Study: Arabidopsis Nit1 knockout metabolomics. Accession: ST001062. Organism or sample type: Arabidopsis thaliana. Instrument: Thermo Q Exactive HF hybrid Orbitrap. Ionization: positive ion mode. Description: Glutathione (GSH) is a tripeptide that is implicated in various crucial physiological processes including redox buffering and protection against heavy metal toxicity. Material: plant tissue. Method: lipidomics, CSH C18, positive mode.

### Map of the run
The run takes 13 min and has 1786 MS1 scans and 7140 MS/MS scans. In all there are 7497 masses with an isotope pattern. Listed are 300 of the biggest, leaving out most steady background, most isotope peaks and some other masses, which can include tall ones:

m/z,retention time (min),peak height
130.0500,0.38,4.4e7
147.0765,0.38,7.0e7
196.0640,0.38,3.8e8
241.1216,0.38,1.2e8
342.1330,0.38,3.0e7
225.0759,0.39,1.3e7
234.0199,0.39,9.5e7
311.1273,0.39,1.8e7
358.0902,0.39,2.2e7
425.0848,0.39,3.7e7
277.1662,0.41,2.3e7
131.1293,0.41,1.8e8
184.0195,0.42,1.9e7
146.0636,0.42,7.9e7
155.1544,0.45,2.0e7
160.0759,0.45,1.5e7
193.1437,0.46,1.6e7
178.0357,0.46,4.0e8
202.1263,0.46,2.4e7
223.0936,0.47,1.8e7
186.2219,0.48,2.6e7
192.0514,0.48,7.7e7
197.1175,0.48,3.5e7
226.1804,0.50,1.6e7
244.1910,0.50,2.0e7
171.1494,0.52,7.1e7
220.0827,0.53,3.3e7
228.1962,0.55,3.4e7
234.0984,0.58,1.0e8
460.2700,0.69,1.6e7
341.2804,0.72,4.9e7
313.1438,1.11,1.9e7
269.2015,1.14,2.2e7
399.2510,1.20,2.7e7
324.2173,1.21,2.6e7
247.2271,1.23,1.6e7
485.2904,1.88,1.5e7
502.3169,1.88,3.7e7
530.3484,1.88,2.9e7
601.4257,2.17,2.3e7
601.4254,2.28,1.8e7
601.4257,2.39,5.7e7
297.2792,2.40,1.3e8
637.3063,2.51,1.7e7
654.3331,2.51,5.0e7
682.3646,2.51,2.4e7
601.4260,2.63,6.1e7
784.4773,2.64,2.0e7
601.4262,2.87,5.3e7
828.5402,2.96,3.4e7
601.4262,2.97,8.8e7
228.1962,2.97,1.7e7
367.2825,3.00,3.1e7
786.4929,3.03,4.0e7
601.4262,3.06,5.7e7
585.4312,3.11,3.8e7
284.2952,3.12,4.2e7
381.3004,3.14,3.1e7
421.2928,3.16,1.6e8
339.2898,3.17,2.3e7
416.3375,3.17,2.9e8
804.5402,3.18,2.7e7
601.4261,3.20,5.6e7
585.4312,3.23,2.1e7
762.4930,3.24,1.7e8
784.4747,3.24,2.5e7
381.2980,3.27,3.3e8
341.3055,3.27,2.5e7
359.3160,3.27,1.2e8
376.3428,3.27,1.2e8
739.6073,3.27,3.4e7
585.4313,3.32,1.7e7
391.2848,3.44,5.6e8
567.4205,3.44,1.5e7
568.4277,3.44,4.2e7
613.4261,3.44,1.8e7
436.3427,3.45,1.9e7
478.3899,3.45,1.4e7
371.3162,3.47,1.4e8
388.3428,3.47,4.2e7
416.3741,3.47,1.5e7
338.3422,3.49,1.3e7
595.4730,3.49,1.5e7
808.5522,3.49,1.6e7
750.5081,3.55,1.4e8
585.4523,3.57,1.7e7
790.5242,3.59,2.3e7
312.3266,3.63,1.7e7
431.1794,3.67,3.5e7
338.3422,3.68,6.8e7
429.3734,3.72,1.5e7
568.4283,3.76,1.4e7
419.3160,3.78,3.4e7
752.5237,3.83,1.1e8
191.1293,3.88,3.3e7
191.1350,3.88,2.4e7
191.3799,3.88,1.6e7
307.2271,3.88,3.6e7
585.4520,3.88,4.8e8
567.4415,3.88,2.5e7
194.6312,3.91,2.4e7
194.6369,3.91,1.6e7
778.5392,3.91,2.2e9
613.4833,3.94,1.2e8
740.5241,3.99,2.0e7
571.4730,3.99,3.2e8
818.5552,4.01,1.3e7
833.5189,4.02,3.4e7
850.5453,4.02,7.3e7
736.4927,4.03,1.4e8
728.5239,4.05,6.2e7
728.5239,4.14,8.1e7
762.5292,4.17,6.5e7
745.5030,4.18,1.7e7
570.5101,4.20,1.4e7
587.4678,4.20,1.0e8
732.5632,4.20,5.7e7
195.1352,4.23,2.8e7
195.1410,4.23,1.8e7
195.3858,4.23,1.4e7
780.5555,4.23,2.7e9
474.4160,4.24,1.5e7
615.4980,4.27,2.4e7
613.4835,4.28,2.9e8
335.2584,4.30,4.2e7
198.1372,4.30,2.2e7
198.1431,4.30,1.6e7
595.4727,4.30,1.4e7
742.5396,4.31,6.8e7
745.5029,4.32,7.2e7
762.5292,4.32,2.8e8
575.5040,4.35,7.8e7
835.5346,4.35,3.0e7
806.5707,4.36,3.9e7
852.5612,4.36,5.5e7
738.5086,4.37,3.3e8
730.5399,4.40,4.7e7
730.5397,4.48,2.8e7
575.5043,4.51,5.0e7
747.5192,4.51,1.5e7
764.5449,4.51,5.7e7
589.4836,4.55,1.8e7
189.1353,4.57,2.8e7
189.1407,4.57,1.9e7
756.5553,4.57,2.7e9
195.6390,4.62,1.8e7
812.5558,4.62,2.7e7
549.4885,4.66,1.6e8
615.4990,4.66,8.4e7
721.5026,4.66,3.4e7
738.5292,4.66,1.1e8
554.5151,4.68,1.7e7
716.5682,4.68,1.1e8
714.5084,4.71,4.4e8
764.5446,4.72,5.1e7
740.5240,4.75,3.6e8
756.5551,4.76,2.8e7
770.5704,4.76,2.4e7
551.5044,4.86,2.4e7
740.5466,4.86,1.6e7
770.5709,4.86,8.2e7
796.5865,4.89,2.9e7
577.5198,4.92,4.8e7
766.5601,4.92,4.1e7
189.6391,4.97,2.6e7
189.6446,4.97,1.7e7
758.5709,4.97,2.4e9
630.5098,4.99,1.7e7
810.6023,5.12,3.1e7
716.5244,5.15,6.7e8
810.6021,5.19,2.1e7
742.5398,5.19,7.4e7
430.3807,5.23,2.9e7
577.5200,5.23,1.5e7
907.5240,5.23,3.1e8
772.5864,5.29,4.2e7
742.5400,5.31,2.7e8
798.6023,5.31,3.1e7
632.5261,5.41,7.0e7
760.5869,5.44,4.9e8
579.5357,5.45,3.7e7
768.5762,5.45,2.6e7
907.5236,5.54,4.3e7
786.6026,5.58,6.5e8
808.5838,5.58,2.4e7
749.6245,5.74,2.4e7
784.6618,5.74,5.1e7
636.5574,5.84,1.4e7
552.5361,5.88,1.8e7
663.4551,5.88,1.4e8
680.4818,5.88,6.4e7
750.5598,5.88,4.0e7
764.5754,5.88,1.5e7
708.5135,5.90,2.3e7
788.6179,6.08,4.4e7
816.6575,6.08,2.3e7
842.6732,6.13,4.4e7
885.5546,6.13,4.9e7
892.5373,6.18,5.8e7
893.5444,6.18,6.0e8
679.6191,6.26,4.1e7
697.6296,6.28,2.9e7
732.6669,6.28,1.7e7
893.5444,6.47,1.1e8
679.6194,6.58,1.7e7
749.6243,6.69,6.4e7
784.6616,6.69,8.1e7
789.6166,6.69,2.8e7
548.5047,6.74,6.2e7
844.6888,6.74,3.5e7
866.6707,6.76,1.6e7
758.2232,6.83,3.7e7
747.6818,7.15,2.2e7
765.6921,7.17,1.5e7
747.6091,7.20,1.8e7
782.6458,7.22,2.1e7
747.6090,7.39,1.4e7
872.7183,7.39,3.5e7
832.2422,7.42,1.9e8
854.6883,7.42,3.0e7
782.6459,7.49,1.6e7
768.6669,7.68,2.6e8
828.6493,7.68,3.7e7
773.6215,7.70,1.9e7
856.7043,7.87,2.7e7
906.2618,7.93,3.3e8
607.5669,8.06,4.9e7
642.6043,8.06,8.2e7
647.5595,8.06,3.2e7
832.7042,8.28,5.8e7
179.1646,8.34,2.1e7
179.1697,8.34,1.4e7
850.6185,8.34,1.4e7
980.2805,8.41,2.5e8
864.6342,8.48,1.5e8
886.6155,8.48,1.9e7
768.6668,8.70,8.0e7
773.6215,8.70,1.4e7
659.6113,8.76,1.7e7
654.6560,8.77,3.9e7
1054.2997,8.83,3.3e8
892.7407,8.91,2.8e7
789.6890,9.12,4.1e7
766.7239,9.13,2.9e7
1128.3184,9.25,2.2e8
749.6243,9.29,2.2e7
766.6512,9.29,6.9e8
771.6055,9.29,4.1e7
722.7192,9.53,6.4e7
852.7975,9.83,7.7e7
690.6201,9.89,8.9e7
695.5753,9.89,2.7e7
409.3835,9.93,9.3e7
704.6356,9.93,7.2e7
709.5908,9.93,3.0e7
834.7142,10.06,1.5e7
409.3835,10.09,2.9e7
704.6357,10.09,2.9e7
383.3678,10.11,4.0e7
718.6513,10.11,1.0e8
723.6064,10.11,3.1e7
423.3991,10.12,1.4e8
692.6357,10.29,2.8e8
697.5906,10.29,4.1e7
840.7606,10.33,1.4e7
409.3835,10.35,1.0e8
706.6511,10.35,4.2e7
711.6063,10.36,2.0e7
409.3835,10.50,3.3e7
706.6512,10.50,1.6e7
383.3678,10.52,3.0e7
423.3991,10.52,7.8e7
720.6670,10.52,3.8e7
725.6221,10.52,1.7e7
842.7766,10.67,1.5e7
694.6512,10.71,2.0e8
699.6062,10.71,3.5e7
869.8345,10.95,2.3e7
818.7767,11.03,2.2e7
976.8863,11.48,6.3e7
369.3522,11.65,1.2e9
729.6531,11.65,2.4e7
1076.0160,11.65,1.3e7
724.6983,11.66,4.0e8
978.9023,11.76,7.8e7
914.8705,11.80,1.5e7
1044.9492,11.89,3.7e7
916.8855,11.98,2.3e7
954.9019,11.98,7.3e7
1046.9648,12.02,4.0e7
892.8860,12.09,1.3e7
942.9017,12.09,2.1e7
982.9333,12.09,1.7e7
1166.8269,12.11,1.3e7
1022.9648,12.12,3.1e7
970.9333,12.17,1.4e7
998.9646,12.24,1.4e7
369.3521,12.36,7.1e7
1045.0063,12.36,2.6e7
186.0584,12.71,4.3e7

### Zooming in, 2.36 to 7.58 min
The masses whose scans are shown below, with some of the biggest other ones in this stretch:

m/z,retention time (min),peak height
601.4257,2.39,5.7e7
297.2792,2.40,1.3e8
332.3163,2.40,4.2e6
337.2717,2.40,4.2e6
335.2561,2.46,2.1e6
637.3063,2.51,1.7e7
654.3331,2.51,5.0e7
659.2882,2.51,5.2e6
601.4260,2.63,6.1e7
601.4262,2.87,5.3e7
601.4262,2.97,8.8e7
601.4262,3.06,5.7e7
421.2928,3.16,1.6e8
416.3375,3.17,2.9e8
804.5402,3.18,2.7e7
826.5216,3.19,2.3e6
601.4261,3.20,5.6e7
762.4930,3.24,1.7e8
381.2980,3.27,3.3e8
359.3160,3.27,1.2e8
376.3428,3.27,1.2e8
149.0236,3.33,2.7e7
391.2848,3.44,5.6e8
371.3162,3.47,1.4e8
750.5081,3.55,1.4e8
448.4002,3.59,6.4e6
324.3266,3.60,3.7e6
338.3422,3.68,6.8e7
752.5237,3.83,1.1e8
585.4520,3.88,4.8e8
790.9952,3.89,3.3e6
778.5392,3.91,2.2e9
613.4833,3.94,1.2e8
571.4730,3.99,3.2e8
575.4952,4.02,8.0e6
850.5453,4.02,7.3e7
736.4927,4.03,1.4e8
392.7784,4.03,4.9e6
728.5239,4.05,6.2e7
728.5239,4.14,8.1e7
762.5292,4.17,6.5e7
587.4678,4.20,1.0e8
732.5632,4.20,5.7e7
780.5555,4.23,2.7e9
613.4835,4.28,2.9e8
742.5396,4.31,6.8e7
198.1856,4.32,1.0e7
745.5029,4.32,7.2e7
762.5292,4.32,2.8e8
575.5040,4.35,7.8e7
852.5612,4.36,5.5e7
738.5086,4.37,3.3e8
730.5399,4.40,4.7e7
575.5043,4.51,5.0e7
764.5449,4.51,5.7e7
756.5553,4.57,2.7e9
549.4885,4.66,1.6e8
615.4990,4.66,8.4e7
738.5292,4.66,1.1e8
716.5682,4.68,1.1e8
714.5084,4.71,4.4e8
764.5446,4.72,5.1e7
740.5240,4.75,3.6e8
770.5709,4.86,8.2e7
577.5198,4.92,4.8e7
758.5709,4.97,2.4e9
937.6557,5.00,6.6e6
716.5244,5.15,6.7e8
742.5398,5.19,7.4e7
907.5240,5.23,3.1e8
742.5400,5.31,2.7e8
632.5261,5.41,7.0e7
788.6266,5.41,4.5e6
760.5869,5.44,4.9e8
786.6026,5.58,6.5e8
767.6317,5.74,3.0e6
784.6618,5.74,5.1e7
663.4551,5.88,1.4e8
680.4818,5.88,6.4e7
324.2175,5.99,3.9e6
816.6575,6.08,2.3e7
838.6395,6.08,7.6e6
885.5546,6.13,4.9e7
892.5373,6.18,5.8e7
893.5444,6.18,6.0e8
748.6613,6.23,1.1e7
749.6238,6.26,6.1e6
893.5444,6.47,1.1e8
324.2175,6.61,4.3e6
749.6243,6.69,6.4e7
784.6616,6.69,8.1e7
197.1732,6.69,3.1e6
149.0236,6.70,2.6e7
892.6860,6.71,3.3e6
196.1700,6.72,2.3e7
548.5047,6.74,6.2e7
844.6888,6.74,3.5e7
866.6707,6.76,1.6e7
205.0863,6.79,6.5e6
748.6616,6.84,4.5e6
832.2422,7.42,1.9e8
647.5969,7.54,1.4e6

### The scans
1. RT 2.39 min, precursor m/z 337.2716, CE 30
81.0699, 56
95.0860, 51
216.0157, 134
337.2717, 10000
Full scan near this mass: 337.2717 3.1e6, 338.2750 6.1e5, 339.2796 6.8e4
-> Composition C19H38NaO3+; not identified further. This ion alone may not settle the call.

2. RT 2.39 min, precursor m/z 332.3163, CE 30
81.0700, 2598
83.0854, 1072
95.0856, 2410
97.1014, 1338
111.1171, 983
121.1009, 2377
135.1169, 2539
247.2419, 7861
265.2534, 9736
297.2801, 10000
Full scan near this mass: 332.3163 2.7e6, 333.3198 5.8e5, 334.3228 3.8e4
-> C19H42NO3+; most likely C19H38O3 as [M+NH4]+. No structure assigned. (p = 0.95).
Ranked candidates for C19H38O3 [M+NH4]+: Methyl 12-hydroxyoctadecanoate, CCCCCCC(O)CCCCCCCCCCC(=O)OC: 0.14 | methyl 10-hydroxyoctadecanoate, CCCCCCCCC(O)CCCCCCCCC(=O)OC: 0.10 | methyl (9R)-9-hydroxyoctadecanoate, CCCCCCCCCC(O)CCCCCCCC(=O)OC: 0.08 | methyl 11-hydroxyoctadecanoate, CCCCCCCC(O)CCCCCCCCCC(=O)OC: 0.07 | methyl 13-hydroxyoctadecanoate, CCCCCC(O)CCCCCCCCCCCC(=O)OC: 0.03 | other: 0.58
Peak formulas, by exact mass: 81.0700 C6H9+ | 83.0854 C6H11+ | 95.0856 C7H11+ | 97.1014 C7H13+ | 111.1171 C8H15+ | 135.1169 C10H15+ | 247.2419 C18H31+ | 265.2534 C18H33O+ | 297.2801 C19H37O2+ loss of H2O + NH3

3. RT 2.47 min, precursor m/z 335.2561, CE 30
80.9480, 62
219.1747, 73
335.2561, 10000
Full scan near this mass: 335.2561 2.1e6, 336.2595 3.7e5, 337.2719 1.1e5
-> Composition C19H36NaO3+; not identified further. This ion alone may not settle the call.

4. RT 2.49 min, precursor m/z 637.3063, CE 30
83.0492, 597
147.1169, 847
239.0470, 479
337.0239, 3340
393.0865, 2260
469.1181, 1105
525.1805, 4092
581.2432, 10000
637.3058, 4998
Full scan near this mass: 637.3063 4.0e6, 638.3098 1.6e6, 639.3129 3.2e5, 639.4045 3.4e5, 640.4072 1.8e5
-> Tentatively CC(C)(C)c1ccc(OP2(=O)OCC3(CO2)COP(=O)(Oc2ccc(C(C)(C)C)cc2C(C)(C)C)OC3)c(C(C)(C)C)c1 (C33H50O8P2, [M+H]+). (p = 0.65).
Ranked candidates for C33H50O8P2 [M+H]+: CC(C)(C)c1ccc(OP2(=O)OCC3(CO2)COP(=O)(Oc2ccc(C(C)(C)C)cc2C(C)(C)C)OC3)c(C(C)(C)C)c1: 0.65 | other: 0.35
Peak formulas, by exact mass: 83.0492 C5H7O+ | 147.1169 C11H15+ | 239.0470 C11H12O4P+ | 337.0239 C11H15O8P2+ | 393.0865 C15H23O8P2+ | 469.1181 C21H27O8P2+ | 525.1805 C25H35O8P2+ | 581.2432 C29H43O8P2+ loss of C4H8 | 637.3058 precursor

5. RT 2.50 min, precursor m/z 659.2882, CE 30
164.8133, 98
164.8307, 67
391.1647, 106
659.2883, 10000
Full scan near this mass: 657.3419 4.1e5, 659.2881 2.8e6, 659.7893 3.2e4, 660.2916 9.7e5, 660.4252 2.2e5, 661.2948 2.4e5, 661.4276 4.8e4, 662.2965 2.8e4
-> Appears at about the same time as scan 4, and together they fit one molecule, C33H50O8P2, as [M+H]+ there and [M+Na]+ here. The ion is then C33H50NaO8P2+.

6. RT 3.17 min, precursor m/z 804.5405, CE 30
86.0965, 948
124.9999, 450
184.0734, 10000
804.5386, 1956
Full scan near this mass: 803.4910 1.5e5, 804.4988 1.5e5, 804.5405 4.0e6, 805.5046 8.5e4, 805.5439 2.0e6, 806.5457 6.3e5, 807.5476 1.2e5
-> [M+H]+ of C42H78NO11P; a weak lead is CCCCCCCCCCCCCC(=O)OCC(COP(=O)([O-])OCC[N+](C)(C)C)OC(=O)CCCC=CCC1C(O)CC(O)C1C=CC(O)CCCCC or something close to it. This ion alone may not settle the call. (p = 0.51).
Peak formulas, by exact mass: 86.0965 C5H12N+ | 124.9999 C2H6O4P+ | 184.0734 C5H15NO4P+ | 804.5386 precursor

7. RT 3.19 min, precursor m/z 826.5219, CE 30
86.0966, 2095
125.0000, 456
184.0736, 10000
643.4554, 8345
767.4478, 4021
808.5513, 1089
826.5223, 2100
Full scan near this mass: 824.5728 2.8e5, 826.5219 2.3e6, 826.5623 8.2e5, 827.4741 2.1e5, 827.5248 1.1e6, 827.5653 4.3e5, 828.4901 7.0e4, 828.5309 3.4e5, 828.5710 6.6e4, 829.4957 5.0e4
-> Appears at about the same time as scan 6, and the two masses fit one molecule, C42H78NO11P, as [M+H]+ there and [M+Na]+ here. So this ion is probably C42H78NNaO11P+.
Peak formulas, by exact mass: 86.0966 C5H12N+ | 767.4478 C39H69NaO11P+ loss of C3H9N | 826.5223 precursor

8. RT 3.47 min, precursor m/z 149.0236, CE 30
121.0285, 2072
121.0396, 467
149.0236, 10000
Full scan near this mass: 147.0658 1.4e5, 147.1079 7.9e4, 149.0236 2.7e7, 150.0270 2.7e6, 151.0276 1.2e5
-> Composition C8H5O3+; not identified further. (p = 1.00).
Peak formulas, by exact mass: 121.0285 C7H5O2+ loss of CO | 149.0236 precursor

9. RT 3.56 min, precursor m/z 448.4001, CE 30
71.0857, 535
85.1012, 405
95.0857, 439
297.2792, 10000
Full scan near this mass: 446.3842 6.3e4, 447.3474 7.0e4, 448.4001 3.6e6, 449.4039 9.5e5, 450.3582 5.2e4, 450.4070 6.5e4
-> C25H54NO5+; most likely C25H50O5 as [M+NH4]+. No structure assigned. Some main peaks are unassigned, so the spectrum may be mixed.

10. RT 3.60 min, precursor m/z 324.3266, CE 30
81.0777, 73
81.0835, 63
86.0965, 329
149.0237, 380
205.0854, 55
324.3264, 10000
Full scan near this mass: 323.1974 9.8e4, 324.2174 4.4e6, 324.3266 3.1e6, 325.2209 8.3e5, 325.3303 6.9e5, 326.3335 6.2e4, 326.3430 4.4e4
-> Tentative composition C21H42NO+. The spectrum may be mixed.

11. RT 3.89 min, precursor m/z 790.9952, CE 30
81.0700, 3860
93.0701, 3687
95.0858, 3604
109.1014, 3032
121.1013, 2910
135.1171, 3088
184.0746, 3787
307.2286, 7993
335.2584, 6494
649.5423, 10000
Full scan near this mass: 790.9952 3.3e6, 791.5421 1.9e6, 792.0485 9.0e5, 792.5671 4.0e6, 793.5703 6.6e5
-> Small ions: 135.1171 C10H15+, 109.1014 C8H13+, 95.0858 C7H11+, 93.0701 C7H9+, 81.0700 C6H9+.

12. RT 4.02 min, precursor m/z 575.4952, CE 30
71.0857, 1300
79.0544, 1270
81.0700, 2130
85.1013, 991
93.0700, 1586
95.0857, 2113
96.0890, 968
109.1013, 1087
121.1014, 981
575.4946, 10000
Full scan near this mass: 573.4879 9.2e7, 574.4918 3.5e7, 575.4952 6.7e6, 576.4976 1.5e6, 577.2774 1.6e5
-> Small ions: 109.1013 C8H13+, 95.0857 C7H11+, 93.0700 C7H9+, 85.1013 C6H13+, 81.0700 C6H9+, 79.0544 C6H7+, 71.0857 C5H11+.

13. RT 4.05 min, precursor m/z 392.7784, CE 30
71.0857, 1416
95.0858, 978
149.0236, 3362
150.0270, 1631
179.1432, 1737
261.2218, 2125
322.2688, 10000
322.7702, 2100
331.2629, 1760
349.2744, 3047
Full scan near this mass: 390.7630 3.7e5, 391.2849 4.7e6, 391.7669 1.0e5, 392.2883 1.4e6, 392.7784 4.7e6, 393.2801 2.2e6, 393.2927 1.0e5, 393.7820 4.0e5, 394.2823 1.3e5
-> Small ions: 95.0858 C7H11+, 71.0857 C5H11+.

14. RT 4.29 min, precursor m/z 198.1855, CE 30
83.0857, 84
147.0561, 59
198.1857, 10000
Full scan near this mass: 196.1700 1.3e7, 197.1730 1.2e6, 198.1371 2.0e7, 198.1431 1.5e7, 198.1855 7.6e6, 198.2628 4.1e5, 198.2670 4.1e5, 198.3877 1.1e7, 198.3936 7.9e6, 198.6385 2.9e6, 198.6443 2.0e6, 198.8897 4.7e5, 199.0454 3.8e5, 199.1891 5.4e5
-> Tentative composition C12H24NO+. A better scan would help confirm this. (p = 0.85) The spectrum may be mixed.
Peak formulas, by exact mass: 83.0857 C6H11+ | 198.1857 precursor

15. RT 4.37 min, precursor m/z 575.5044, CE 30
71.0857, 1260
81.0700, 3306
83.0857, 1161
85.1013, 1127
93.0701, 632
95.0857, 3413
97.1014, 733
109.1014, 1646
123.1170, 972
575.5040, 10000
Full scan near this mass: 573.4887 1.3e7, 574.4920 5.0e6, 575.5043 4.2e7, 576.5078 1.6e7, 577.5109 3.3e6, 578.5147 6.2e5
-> Tentative composition C37H67O4+. This spectrum alone may not be enough to confirm it. (p = 0.82).
Peak formulas, by exact mass: 71.0857 C5H11+ | 81.0700 C6H9+ | 83.0857 C6H11+ | 85.1013 C6H13+ | 93.0701 C7H9+ | 95.0857 C7H11+ | 97.1014 C7H13+ | 109.1014 C8H13+ | 123.1170 C9H15+ | 575.5040 precursor

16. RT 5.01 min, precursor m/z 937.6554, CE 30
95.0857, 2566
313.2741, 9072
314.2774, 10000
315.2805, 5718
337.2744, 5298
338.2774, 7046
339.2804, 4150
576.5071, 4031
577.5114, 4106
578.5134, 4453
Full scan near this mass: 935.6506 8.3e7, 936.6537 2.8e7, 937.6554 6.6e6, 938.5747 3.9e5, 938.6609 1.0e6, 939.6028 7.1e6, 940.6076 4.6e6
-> Small ions: 95.0857 C7H11+.

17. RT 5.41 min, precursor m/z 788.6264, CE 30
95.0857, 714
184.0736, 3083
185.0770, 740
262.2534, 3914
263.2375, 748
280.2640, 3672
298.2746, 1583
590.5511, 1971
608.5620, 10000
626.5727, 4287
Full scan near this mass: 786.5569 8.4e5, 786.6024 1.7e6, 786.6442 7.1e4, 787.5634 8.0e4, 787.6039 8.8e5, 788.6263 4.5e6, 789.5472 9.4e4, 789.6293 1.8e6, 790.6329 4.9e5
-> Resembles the [M+H]+ spectrum of HexCer 38:0;O4 (m/z 790.6403); the precursor differs by -H2. 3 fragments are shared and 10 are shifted. Formula C44H85NO10, [M+H]+. The scaffold is a hypothesis.
Peak formulas, by exact mass: 262.2534 C18H32N+ | 263.2375 C18H31O+ | 280.2640 C18H34NO+ | 298.2746 C18H36NO2+ | 590.5511 C38H72NO3+ | 608.5620 C38H74NO4+ | 626.5727 C38H76NO5+

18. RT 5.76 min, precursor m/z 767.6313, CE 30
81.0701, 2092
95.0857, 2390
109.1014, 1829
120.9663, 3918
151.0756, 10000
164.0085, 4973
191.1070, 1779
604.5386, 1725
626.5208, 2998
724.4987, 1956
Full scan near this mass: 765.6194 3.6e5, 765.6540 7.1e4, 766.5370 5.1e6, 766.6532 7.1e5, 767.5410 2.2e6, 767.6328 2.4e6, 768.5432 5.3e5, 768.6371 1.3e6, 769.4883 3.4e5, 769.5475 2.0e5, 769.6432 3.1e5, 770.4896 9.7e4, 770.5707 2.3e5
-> Tentative composition C53H83O3+. (p = 0.59).
Peak formulas, by exact mass: 81.0701 C6H9+ | 95.0857 C7H11+ | 109.1014 C8H13+ | 151.0756 C9H11O2+ | 191.1070 C12H15O2+

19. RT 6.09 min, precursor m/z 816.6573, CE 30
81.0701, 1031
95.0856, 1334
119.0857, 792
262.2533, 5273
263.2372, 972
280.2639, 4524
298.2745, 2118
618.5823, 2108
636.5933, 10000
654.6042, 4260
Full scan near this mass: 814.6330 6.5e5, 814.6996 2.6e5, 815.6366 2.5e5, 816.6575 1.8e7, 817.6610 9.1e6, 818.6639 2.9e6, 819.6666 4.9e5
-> A weak lead: HexCer 40:1;O4, C46H89NO10, [M+H]+. (p = 0.68).
Peak formulas, by exact mass: 81.0701 C6H9+ | 95.0856 C7H11+ | 119.0857 C9H11+ | 262.2533 C18H32N+ | 263.2372 C18H31O+ | 280.2639 C18H34NO+ | 298.2745 C18H36NO2+ | 618.5823 C40H76NO3+ | 636.5933 C40H78NO4+ | 654.6042 C40H80NO5+

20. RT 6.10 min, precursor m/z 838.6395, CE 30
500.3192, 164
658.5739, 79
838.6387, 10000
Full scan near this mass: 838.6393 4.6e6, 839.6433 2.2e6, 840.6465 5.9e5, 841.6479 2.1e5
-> Appears at about the same time as scan 19, and the two masses fit one molecule, C46H89NO10, as [M+H]+ there and [M+Na]+ here. A weak lead: HexCer 40:1;O4, C46H89NO10, [M+Na]+. (p = 0.87).
Peak formulas, by exact mass: 500.3192 C24H47NNaO8+ | 658.5739 C40H77NNaO4+ | 838.6387 precursor

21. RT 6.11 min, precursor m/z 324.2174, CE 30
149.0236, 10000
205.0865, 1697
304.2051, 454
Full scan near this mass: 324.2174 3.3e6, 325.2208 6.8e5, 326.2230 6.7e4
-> C18H30NO4+; most likely C18H26O4 as [M+NH4]+. No structure assigned. (p = 0.83).
Ranked candidates for C18H26O4 [M+NH4]+: 1-O-butyl 2-O-hexyl benzene-1,2-dicarboxylate, CCCCCCOC(=O)c1ccccc1C(=O)OCCCC: 0.12 | other: 0.88
Peak formulas, by exact mass: 149.0236 C8H5O3+

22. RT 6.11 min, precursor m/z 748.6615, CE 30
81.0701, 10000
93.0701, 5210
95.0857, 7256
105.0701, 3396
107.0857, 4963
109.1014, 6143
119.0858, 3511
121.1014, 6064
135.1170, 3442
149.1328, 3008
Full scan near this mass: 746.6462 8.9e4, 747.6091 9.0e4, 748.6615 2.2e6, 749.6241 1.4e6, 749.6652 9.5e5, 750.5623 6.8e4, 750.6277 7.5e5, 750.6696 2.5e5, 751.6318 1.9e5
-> Tentative composition C50H86NO3+. (p = 0.58).
Peak formulas, by exact mass: 81.0701 C6H9+ | 93.0701 C7H9+ | 95.0857 C7H11+ | 105.0701 C8H9+ | 107.0857 C8H11+ | 109.1014 C8H13+ | 119.0858 C9H11+ | 135.1170 C10H15+ | 149.1328 C11H17+

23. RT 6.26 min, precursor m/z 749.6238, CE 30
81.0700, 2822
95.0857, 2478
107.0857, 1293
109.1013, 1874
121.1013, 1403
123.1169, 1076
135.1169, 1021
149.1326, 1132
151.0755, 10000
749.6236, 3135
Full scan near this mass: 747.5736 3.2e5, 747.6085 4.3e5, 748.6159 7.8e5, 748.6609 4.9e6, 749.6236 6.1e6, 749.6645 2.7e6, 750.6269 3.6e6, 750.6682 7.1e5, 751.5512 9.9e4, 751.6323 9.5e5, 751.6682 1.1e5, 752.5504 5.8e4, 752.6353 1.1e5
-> Tentative composition C53H81O2+. (p = 0.76). Class: Prenol lipids.
Ranked candidates for C53H80O2 [M+H]+: Plastoquinone, CC(C)=CCCC(C)=CCCC(C)=CCCC(C)=CCCC(C)=CCCC(C)=CCCC(C)=CCCC(C)=CCCC(C)=CCC1=CC(=O)C(C)=C(C)C1=O: 0.23 | CC(C)=CCCC(C)=CCCC(C)=CCCC(C)=CCCC(C)=CCCC=C(C)CCC(C)=CCCC(C)=CCCC(C)=CCC1=CC(=O)C(C)=C(C)C1=O: 0.04 | other: 0.73
Peak formulas, by exact mass: 81.0700 C6H9+ | 95.0857 C7H11+ | 107.0857 C8H11+ | 109.1013 C8H13+ | 123.1169 C9H15+ | 135.1169 C10H15+ | 149.1326 C11H17+ | 151.0755 C9H11O2+ | 749.6236 precursor

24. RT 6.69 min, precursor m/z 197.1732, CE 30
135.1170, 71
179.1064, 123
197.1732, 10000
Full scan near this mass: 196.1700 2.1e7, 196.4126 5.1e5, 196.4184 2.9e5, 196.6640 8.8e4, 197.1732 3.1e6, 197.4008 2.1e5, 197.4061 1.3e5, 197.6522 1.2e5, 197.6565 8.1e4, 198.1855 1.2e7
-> Composition C12H22NO+; not identified further. What was isolated is the M+1 isotope of that ion.

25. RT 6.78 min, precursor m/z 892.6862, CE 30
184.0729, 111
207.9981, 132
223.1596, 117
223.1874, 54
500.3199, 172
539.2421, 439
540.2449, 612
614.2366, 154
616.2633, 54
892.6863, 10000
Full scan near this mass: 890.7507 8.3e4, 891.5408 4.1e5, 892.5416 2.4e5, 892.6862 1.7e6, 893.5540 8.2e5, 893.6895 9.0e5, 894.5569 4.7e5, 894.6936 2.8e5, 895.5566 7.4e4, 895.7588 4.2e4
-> Tentative composition C50H95NNaO10+.

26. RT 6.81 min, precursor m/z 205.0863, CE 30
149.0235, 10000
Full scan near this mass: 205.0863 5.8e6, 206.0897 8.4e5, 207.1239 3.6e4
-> Composition C12H13O3+; not identified further. (p = 1.00).
Ranked candidates: Monobutyl phthalate, CCCCOC(=O)c1ccccc1C(=O)O as [M+H-H2O]+: 0.10 | 4-acetyl-2-prop-2-enoxybenzaldehyde, C=CCOc1cc(C(C)=O)ccc1C=O as [M+H]+: 0.03 | other: 0.87
Peak formulas, by exact mass: 149.0235 C8H5O3+ loss of C4H8

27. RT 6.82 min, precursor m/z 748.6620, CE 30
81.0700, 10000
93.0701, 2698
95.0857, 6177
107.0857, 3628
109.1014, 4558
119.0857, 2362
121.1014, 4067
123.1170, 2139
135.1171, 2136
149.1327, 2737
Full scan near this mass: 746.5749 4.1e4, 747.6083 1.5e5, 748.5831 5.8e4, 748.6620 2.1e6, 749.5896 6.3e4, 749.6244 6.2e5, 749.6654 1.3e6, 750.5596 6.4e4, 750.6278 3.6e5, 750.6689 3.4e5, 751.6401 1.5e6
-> Tentative composition C50H86NO3+. (p = 0.58).
Peak formulas, by exact mass: 81.0700 C6H9+ | 93.0701 C7H9+ | 95.0857 C7H11+ | 107.0857 C8H11+ | 109.1014 C8H13+ | 119.0857 C9H11+ | 123.1170 C9H15+ | 135.1171 C10H15+ | 149.1327 C11H17+

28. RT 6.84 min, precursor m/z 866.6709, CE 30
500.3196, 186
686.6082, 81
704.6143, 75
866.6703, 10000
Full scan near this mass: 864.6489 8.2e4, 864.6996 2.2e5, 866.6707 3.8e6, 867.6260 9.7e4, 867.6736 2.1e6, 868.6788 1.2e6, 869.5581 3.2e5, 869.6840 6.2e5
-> C48H93NNaO10+; most likely C48H93NO10 as [M+Na]+. No structure assigned. (p = 0.97).
Peak formulas, by exact mass: 500.3196 C24H47NNaO8+ | 686.6082 C42H81NNaO4+ | 866.6703 precursor

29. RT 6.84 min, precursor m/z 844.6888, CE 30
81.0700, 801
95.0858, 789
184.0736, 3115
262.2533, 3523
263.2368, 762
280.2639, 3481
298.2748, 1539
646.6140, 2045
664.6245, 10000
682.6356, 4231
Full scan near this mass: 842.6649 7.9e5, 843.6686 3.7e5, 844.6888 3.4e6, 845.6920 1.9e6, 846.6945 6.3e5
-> Elutes with scan 28, and together they fit one molecule, C48H93NO10, as [M+Na]+ there and [M+H]+ here. That would make the ion C48H94NO10+.
Peak formulas, by exact mass: 262.2533 C18H32N+ | 263.2368 C18H31O+ | 280.2639 C18H34NO+ | 298.2748 C18H36NO2+ | 646.6140 C42H80NO3+ | 664.6245 C42H82NO4+

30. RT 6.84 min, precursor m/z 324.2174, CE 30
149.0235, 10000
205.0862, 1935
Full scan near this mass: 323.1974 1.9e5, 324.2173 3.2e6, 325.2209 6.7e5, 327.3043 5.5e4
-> Composition C18H30NO4+; not identified further. (p = 0.92).
Ranked candidates for C18H26O4 [M+NH4]+: Dipentyl phthalate, CCCCCOC(=O)c1ccccc1C(=O)OCCCCC: 0.10 | other: 0.90
Peak formulas, by exact mass: 149.0235 C8H5O3+

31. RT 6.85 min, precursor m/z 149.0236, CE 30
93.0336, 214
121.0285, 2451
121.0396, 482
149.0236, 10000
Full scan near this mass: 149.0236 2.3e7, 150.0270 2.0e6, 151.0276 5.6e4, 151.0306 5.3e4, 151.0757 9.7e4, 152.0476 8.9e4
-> Composition C8H5O3+; not identified further. (p = 1.00).
Peak formulas, by exact mass: 93.0336 C6H5O+ loss of C2O2 | 121.0285 C7H5O2+ loss of CO | 149.0236 precursor

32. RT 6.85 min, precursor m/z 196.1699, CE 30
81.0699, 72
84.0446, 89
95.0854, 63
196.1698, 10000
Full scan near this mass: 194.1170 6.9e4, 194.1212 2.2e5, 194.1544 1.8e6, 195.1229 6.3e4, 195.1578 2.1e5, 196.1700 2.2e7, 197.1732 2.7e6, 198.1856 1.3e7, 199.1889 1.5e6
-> Composition C12H22NO+; not identified further. (p = 1.00).
Peak formulas, by exact mass: 81.0699 C6H9+ | 84.0446 C4H6NO+ | 95.0854 C7H11+ | 196.1698 precursor

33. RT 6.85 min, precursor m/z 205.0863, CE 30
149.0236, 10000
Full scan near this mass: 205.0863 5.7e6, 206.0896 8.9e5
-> Composition C12H13O3+; not identified further. Possibly formed in the source. (p = 1.00).
Peak formulas, by exact mass: 149.0236 C8H5O3+ loss of C4H8

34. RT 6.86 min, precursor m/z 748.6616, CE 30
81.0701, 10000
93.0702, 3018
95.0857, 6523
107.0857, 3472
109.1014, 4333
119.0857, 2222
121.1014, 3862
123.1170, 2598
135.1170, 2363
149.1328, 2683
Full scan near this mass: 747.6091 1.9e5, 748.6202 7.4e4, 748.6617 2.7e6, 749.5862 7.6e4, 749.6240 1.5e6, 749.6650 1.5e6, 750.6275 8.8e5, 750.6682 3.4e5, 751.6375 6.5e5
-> Tentative composition C50H86NO3+. (p = 0.58).
Peak formulas, by exact mass: 81.0701 C6H9+ | 93.0702 C7H9+ | 95.0857 C7H11+ | 107.0857 C8H11+ | 109.1014 C8H13+ | 119.0857 C9H11+ | 123.1170 C9H15+ | 135.1170 C10H15+ | 149.1328 C11H17+

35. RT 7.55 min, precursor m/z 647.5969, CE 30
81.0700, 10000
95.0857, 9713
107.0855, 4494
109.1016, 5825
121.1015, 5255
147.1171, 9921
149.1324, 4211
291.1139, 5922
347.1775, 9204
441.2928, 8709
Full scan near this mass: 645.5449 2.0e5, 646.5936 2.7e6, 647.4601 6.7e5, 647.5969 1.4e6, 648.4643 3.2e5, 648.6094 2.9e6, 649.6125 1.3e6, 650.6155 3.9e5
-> Small ions: 149.1324 C11H17+, 147.1171 C11H15+, 109.1016 C8H13+, 107.0855 C8H11+, 95.0857 C7H11+, 81.0700 C6H9+. Formula candidates: C42H79O4+ 0.17.

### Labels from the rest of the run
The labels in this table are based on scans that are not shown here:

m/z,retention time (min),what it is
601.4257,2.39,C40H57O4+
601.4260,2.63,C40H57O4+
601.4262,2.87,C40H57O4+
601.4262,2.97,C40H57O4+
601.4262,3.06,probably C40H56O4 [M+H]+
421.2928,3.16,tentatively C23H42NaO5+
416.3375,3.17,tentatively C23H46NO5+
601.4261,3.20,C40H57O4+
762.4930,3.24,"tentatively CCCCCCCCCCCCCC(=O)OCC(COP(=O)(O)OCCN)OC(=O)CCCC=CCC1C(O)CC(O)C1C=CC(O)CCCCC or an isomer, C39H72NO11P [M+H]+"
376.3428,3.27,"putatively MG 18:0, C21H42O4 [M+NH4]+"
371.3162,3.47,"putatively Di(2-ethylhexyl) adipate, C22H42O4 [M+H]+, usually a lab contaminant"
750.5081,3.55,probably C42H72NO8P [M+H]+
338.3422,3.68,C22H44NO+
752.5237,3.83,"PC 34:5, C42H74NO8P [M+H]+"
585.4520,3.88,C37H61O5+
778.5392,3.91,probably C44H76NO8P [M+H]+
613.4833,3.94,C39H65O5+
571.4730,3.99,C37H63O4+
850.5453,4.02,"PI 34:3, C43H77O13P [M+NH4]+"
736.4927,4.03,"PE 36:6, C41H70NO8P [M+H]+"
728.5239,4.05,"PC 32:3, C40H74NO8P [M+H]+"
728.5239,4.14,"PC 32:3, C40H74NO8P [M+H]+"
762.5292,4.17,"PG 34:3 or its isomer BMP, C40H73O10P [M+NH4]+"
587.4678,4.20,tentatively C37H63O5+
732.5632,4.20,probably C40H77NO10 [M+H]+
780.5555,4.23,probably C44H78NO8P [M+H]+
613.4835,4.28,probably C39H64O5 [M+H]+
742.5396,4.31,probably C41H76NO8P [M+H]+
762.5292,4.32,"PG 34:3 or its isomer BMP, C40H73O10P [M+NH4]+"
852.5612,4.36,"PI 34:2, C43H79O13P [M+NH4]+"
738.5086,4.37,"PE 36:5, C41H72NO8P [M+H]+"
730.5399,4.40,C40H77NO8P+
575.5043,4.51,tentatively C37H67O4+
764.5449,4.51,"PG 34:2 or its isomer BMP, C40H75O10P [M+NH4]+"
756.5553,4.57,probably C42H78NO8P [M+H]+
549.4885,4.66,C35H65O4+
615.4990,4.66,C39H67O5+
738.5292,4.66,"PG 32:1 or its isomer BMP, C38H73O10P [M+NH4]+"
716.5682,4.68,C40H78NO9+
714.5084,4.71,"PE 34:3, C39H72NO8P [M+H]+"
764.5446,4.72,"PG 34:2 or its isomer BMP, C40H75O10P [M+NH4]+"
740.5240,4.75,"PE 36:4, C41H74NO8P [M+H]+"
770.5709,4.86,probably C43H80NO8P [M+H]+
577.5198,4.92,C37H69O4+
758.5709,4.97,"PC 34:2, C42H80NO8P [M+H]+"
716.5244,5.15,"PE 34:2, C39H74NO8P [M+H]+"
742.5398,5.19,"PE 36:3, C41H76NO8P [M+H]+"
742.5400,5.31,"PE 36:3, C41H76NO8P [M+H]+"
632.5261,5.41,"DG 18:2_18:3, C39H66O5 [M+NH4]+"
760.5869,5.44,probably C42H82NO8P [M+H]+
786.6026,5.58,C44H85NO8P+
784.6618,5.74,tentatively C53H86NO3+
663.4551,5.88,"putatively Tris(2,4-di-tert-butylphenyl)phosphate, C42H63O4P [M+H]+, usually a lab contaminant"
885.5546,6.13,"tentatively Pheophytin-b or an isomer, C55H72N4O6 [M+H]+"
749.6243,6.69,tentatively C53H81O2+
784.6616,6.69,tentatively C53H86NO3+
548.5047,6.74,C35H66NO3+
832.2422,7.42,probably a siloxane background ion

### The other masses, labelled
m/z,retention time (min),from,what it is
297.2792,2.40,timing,probably [M+H-H2O]+ of the molecule that gives 332.3163 (C19H38O3)
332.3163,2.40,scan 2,probably C19H38O3 [M+NH4]+
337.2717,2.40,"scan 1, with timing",probably [M+Na]+ of the molecule that gives 332.3163 (C19H38O3)
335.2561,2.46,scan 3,probably C19H36NaO3+
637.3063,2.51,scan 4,"tentatively CC(C)(C)c1ccc(OP2(=O)OCC3(CO2)COP(=O)(Oc2ccc(C(C)(C)C)cc2C(C)(C)C)OC3)c(C(C)(C)C)c1, C33H50O8P2 [M+H]+, usually a lab contaminant"
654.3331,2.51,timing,"probably [M+NH4]+ of the molecule that gives 637.3063 (C33H50O8P2), usually a lab contaminant"
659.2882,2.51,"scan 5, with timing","probably [M+Na]+ of the molecule that gives 637.3063 (C33H50O8P2), usually a lab contaminant"
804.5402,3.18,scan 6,"tentatively CCCCCCCCCCCCCC(=O)OCC(COP(=O)([O-])OCC[N+](C)(C)C)OC(=O)CCCC=CCC1C(O)CC(O)C1C=CC(O)CCCCC or an isomer, C42H78NO11P [M+H]+"
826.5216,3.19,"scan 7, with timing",probably [M+Na]+ of the molecule that gives 804.5402 (C42H78NO11P)
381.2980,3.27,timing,probably [M+Na]+ of the molecule that gives 376.3428 (putatively MG 18:0)
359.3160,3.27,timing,probably [M+H]+ of the molecule that gives 376.3428 (putatively MG 18:0)
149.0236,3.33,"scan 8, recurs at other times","C8H5O3+ (perhaps background, or a peak's tail)"
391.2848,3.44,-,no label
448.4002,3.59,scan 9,probably C25H50O5 [M+NH4]+ (the spectrum may be mixed)
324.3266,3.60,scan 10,tentatively C21H42NO+ (the spectrum may be mixed)
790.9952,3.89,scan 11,no label
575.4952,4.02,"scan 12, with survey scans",probably an isotope peak of 573.4873
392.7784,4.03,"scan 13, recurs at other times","no label (perhaps background, or a peak's tail)"
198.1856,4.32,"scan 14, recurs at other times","tentatively C12H24NO+ (the spectrum may be mixed) (perhaps background, or a peak's tail)"
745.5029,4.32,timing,probably [M+H]+ of the molecule that gives 762.5292 (PG 34:3 or its isomer BMP)
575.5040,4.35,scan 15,tentatively C37H67O4+
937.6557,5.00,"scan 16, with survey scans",probably an isotope peak of 934.6473
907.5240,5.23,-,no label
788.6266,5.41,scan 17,probably C44H85NO10 [M+H]+
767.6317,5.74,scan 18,tentatively C53H83O3+
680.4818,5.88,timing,"probably [M+NH4]+ of the molecule that gives 663.4551 (putatively Tris(2,4-di-tert-butylphenyl)phosphate), usually a lab contaminant"
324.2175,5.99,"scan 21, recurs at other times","probably C18H26O4 [M+NH4]+ (perhaps background, or a peak's tail)"
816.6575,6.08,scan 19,"tentatively HexCer 40:1;O4, C46H89NO10 [M+H]+"
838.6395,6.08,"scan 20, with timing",probably [M+Na]+ of the molecule that gives 816.6575 (tentatively HexCer 40:1;O4)
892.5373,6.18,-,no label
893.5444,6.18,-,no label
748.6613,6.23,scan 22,tentatively C50H86NO3+
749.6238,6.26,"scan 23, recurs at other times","tentatively C53H81O2+ (perhaps background, or a peak's tail)"
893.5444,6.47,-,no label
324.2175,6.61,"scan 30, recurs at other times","C18H30NO4+ (perhaps background, or a peak's tail)"
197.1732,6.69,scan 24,perhaps an isotope peak of C12H22NO+
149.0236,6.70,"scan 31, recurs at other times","C8H5O3+ (perhaps background, or a peak's tail)"
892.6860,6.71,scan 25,tentatively C50H95NNaO10+
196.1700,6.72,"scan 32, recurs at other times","C12H22NO+ (perhaps background, or a peak's tail)"
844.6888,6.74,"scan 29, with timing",probably [M+H]+ of the molecule that gives 866.6707 (C48H93NO10)
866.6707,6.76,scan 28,probably C48H93NO10 [M+Na]+
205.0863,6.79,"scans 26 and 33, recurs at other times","C12H13O3+ (perhaps background, or a peak's tail)"
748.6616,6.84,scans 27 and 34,tentatively C50H86NO3+
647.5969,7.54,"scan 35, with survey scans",probably an isotope peak of 646.5936

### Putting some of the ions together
- At 2.40 min, 3 masses probably come from one molecule, C19H38O3: 332.3163 [M+NH4]+, 337.2717 [M+Na]+ and 297.2792 [M+H-H2O]+.
- At 2.51 min, 3 masses probably come from one molecule, tentatively CC(C)(C)c1ccc(OP2(=O)OCC3(CO2)COP(=O)(Oc2ccc(C(C)(C)C)cc2C(C)(C)C)OC3)c(C(C)(C)C)c1 (C33H50O8P2), usually a lab contaminant: 637.3063 [M+H]+, 659.2882 [M+Na]+ and 654.3331 [M+NH4]+.
- At 3.18 min, 2 masses probably come from one molecule, tentatively CCCCCCCCCCCCCC(=O)OCC(COP(=O)([O-])OCC[N+](C)(C)C)OC(=O)CCCC=CCC1C(O)CC(O)C1C=CC(O)CCCCC or an isomer (C42H78NO11P): 804.5402 [M+H]+ and 826.5216 [M+Na]+.
- At 3.27 min, 3 masses probably come from one molecule, putatively MG 18:0 (C21H42O4): 376.3428 [M+NH4]+, 359.3160 [M+H]+ and 381.2980 [M+Na]+.
- At 4.32 min, 2 masses probably come from one molecule, PG 34:3 or its isomer BMP (C40H73O10P): 762.5292 [M+NH4]+ and 745.5029 [M+H]+.
- At 5.88 min, 2 masses probably come from one molecule, putatively Tris(2,4-di-tert-butylphenyl)phosphate (C42H63O4P), usually a lab contaminant: 663.4551 [M+H]+ and 680.4818 [M+NH4]+.
- At 6.08 min, 2 masses probably come from one molecule, tentatively HexCer 40:1;O4 (C46H89NO10): 816.6575 [M+H]+ and 838.6395 [M+Na]+.
- At 6.76 min, 2 masses probably come from one molecule, C48H93NO10: 866.6707 [M+Na]+ and 844.6888 [M+H]+.